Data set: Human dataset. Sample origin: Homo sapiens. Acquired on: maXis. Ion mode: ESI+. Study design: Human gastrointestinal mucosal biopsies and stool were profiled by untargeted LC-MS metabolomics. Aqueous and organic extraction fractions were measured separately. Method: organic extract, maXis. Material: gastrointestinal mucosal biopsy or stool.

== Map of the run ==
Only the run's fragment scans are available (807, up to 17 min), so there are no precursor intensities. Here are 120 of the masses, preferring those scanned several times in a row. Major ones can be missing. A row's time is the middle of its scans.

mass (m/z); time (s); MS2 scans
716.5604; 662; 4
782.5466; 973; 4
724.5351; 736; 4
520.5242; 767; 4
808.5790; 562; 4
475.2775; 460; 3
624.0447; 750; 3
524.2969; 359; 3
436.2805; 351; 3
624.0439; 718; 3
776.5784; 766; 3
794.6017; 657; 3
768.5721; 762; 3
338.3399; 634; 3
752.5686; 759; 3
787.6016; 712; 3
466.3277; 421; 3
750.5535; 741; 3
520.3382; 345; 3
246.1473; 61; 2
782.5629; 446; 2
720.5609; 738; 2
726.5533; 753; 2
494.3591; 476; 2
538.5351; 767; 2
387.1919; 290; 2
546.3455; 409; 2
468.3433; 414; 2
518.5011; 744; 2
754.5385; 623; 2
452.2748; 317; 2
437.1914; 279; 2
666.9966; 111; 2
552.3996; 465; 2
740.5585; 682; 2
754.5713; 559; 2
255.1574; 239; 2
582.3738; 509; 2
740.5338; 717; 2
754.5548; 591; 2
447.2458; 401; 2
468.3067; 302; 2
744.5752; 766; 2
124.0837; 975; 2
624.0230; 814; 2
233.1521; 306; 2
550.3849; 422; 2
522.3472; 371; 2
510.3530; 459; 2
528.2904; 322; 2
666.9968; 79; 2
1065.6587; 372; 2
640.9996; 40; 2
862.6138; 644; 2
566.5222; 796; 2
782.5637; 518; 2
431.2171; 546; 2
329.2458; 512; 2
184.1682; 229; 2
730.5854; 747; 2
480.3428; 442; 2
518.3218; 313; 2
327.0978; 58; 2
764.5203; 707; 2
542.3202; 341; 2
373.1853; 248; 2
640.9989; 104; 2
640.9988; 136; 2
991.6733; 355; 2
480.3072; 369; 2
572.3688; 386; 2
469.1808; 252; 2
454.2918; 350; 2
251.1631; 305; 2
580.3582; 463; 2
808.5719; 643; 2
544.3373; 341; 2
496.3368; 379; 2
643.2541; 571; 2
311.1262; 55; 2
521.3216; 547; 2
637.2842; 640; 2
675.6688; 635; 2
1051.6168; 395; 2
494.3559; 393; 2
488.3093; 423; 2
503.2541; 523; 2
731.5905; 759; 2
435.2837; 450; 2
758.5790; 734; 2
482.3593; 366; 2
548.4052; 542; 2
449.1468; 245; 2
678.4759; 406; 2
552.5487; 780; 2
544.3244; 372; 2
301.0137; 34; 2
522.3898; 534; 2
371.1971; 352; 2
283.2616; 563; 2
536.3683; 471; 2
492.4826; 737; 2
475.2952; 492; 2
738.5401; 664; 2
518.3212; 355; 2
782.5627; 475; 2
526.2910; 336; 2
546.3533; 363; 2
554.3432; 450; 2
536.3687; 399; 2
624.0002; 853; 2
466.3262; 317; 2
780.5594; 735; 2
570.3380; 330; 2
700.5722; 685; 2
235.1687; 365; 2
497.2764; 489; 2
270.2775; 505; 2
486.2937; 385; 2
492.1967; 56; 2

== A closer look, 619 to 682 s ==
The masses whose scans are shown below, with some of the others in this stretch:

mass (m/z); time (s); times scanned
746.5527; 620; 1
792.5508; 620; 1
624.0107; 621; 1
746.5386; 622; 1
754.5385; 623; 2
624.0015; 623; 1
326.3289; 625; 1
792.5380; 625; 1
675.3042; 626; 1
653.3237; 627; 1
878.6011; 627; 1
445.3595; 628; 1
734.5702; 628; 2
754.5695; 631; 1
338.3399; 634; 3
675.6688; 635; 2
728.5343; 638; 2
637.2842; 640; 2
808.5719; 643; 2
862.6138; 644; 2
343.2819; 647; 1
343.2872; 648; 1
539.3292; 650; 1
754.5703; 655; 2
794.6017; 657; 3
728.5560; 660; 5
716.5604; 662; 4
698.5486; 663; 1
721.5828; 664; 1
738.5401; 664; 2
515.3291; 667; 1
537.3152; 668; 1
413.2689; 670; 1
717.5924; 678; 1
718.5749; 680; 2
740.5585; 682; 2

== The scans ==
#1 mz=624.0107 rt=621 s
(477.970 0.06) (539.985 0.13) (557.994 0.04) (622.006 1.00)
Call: Likely inorganic or metal-containing ion. (p = 0.80)

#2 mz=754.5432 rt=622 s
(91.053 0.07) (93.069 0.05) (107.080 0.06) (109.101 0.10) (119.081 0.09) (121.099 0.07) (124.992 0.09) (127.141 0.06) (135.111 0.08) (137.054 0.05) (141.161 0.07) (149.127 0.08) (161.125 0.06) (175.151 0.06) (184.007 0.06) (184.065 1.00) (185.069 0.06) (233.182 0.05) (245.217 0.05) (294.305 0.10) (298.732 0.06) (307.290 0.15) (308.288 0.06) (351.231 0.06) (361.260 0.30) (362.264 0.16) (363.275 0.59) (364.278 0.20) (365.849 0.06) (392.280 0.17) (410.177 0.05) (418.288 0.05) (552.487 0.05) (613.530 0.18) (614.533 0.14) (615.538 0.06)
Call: Fragments with one fitting formula: 109.101 C8H13+, 107.080 C3H11N2O2+, 93.069 C7H9+.

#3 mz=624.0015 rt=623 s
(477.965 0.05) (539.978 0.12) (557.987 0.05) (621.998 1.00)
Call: Likely inorganic or metal-containing ion. (p = 0.80)

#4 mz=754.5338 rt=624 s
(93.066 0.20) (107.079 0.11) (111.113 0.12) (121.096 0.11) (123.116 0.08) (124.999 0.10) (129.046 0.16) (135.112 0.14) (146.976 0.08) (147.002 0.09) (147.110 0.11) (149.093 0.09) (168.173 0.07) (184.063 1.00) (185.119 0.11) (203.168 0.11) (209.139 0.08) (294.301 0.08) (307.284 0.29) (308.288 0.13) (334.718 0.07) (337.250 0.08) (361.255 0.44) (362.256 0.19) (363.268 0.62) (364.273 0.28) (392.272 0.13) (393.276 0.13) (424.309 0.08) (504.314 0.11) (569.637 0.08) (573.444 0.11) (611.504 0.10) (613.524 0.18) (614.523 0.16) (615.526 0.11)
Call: Best ion formula, uncertain: C42H77NO8P+.
Peak assignments:
  123.116 C9H15+
  124.999 C2H6O4P+
  168.173 C11H22N+
  185.119 C13H15N+•
  337.250 C24H33O+
  614.523 C36H73NO4P+

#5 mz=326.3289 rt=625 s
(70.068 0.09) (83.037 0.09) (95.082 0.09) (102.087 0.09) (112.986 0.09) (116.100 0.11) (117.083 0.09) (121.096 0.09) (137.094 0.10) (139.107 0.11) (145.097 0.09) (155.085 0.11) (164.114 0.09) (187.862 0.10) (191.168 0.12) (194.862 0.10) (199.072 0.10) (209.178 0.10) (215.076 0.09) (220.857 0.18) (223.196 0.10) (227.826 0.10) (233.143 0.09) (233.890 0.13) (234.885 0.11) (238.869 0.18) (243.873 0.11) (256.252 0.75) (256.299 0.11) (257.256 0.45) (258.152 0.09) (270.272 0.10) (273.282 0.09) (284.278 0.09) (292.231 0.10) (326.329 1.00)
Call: Fragments with one fitting formula: 121.096 C4H13N2O2+.

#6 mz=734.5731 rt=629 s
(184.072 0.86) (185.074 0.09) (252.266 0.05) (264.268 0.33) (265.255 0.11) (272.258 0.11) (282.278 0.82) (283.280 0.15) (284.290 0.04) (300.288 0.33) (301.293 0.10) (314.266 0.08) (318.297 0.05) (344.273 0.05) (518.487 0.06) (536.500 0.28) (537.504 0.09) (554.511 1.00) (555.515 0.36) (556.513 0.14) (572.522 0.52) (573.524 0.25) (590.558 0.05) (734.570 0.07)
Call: Mass differences fit C6H10O5 to 572.522, C6H12O6 to 554.511.

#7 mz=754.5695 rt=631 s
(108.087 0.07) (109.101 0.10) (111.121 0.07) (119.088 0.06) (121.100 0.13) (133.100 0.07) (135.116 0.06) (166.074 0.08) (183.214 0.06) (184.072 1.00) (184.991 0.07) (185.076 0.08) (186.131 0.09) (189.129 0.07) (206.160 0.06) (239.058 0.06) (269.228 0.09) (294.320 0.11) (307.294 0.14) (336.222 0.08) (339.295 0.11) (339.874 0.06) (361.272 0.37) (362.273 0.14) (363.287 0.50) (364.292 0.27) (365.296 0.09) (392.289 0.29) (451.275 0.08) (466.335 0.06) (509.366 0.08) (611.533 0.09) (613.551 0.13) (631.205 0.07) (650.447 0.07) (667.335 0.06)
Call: Best ion formula, uncertain: C43H81NO7P+. (p = 0.56). Class: Glycerophospholipids.
Peak assignments:
  109.101 C8H13+
  121.100 C9H13+
  133.100 C10H13+
  135.116 C10H15+
  361.272 C23H37O3+
  363.287 C23H39O3+
  392.289 C20H43NO4P+
  611.533 C41H71O3+
  613.551 C41H73O3+

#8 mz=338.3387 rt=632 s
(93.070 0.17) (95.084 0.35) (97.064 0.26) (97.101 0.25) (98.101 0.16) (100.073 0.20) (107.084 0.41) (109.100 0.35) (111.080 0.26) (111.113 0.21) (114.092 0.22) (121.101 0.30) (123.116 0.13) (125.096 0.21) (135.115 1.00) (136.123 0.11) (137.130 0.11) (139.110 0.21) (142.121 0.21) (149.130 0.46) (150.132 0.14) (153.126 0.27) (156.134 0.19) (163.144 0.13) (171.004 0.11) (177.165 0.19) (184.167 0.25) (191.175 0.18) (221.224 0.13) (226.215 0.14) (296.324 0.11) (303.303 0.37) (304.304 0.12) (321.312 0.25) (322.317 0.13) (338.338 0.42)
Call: The ion is C22H44NO+. A better scan would help confirm this.

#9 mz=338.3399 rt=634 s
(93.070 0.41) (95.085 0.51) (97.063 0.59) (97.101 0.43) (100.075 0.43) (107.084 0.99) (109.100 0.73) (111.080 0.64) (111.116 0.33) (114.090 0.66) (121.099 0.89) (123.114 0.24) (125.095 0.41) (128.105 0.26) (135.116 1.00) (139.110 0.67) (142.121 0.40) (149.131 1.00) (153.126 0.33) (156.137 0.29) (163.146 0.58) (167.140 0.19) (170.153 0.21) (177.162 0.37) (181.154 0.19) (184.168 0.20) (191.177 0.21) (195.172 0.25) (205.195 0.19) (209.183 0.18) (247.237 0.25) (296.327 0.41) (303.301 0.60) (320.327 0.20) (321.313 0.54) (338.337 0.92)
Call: Mass differences fit NH3 to 321.313. Tentative formulas, best first: C22H44NO+ 0.91. Top candidate: [M+H]+ of C22H43NO. If C22H44NO+: assigned ions: 321.313 C22H41O+, 184.168 C11H22NO+, 170.153 C10H20NO+, 163.146 C12H19+, 156.137 C9H18NO+, 153.126 C10H17O+, 149.131 C11H17+, 142.121 C8H16NO+, 139.110 C9H15O+, 135.116 C10H15+, 125.095 C8H13O+, 114.090 C6H12NO+, 111.116 C8H15+, 111.080 C7H11O+, 109.100 C8H13+, 107.084 C8H11+, 100.075 C5H10NO+, 97.101 C7H13+, 97.063 C6H9O+, 95.085 C7H11+, 93.070 C7H9+.

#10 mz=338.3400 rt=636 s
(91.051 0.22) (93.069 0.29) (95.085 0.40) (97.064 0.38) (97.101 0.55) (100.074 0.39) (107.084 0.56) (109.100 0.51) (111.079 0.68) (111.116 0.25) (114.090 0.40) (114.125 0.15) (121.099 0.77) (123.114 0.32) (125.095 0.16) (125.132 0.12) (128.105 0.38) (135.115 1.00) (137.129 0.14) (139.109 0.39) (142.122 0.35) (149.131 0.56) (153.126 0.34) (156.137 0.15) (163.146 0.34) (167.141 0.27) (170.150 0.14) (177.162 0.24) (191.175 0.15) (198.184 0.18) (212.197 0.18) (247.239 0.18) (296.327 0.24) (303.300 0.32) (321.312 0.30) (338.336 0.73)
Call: Mass differences fit NH3 to 321.312. Fragments with one fitting formula: 142.122 C8H16NO+, 135.115 C10H15+, 125.132 C9H17+, 111.116 C8H15+, 109.100 C8H13+, 97.101 C7H13+, 95.085 C7H11+, 93.069 C7H9+.

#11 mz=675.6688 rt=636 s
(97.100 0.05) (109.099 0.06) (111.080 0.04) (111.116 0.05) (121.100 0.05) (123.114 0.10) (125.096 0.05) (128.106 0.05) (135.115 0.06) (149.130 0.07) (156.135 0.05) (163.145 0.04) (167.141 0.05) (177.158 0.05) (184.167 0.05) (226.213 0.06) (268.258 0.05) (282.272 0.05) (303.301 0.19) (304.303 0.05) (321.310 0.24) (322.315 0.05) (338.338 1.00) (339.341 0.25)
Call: The ion at 338.338 would be the monomer if this is a proton-bound dimer. Fragments with one fitting formula: 125.096 C8H13O+, 121.100 C9H13+, 97.100 C7H13+.

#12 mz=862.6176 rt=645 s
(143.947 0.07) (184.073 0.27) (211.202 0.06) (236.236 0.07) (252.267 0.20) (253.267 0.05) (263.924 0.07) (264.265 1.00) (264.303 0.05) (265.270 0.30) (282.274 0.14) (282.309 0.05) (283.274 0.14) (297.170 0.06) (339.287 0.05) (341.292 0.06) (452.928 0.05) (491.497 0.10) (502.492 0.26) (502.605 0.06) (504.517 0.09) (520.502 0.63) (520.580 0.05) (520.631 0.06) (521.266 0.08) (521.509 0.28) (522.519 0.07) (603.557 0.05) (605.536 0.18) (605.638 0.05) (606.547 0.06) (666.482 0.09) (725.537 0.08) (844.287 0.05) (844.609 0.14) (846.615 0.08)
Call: The ion is C46H88NO13+. A better scan would help confirm this.

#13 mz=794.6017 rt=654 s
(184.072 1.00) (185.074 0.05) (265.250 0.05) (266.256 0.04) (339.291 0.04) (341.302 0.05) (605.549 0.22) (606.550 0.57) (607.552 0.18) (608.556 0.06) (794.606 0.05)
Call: Ion C46H85NO7P+, likely [M+H]+ of C46H84NO7P; structure open. (p = 0.82). Class: Glycerophospholipids. A better scan would help confirm this.
Peak assignments:
  265.250 C18H33O+
  341.302 C21H41O3+
  605.549 C39H73O4+
  794.606 C46H85NO7P+ precursor

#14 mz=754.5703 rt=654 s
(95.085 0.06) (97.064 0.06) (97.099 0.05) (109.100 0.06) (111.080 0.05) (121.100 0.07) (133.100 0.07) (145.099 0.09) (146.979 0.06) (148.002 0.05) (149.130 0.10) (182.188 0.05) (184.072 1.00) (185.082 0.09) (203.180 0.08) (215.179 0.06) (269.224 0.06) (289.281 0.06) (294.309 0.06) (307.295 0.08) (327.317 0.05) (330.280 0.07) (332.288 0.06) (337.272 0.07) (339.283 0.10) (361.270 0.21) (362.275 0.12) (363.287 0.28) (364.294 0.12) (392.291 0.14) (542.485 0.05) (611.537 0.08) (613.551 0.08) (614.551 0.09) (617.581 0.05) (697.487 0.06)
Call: Best ion formula, uncertain: C43H81NO7P+. (p = 0.72).
Peak assignments:
  95.085 C7H11+
  97.064 C6H9O+
  109.100 C8H13+
  111.080 C7H11O+
  121.100 C9H13+
  133.100 C10H13+
  215.179 C16H23+
  269.224 C20H29+
  337.272 C21H37O3+
  363.287 C23H39O3+
  364.294 C19H43NO3P+
  611.537 C41H71O3+
  613.551 C41H73O3+
  617.581 C41H77O3+

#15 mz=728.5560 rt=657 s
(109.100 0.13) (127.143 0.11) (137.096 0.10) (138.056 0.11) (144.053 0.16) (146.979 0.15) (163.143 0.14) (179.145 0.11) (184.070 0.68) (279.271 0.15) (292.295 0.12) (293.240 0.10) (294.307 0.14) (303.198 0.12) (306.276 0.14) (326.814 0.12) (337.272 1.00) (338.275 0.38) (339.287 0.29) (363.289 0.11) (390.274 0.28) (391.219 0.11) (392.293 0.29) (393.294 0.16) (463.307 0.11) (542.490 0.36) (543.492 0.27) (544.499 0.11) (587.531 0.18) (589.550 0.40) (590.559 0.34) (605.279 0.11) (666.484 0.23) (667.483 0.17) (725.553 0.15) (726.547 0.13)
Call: Best ion formula, uncertain: C41H79NO7P+. (p = 0.83). Class: Glycerophospholipids.
Peak assignments:
  109.100 C8H13+
  137.096 C9H13O+
  303.198 C22H25N+•
  306.276 C20H36NO+
  337.272 C21H37O3+
  339.287 C21H39O3+
  363.289 C23H39O3+
  390.274 C20H41NO4P+
  392.293 C27H38NO+
  542.490 C36H64NO2+
  543.492 C40H63+
  589.550 C39H73O3+
  666.484 C38H69NO6P+

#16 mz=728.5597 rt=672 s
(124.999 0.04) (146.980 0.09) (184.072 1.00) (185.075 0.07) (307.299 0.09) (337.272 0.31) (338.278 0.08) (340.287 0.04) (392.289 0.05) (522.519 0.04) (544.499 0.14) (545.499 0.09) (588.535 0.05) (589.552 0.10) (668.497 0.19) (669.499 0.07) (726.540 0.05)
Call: Ion C41H79NO7P+, likely [M+H]+ of C41H78NO7P; structure open. (p = 0.87). Class: Glycerophospholipids. A better scan would help confirm this.
Peak assignments:
  124.999 C2H6O4P+
  307.299 C21H39O+
  337.272 C21H37O3+
  392.289 C20H43NO4P+
  522.519 C34H68NO2+
  589.552 C39H73O3+
  668.497 C38H71NO6P+

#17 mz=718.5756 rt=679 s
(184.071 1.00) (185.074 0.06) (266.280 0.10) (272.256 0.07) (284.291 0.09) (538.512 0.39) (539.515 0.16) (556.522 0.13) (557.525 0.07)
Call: Mass differences fit C6H10O5 to 556.522, C6H12O6 to 538.512.

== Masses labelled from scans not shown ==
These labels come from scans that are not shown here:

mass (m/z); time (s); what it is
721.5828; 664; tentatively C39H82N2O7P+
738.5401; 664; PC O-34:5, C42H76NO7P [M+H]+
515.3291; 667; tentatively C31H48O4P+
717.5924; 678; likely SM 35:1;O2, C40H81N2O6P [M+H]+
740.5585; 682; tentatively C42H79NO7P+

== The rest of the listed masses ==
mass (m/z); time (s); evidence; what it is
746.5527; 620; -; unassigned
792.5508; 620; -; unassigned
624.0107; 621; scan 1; probably an inorganic or metal-containing ion
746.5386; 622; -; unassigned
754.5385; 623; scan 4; tentatively C42H77NO8P+
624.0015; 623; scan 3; probably an inorganic or metal-containing ion
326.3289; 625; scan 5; unassigned
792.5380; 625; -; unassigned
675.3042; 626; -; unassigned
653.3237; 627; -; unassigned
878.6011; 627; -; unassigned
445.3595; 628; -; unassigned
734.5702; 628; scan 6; unassigned
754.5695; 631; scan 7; tentatively C43H81NO7P+
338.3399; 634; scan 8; probably C22H44NO+
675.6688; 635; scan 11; unassigned
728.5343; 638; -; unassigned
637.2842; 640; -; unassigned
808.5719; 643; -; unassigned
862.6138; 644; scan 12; probably C46H88NO13+
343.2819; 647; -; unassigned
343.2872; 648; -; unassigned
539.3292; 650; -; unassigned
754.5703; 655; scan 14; tentatively C43H81NO7P+
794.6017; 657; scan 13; probably C46H84NO7P [M+H]+
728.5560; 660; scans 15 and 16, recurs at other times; probably C41H78NO7P [M+H]+ (perhaps background, or a peak's tail)
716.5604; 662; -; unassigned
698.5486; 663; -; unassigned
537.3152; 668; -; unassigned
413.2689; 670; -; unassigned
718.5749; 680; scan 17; unassigned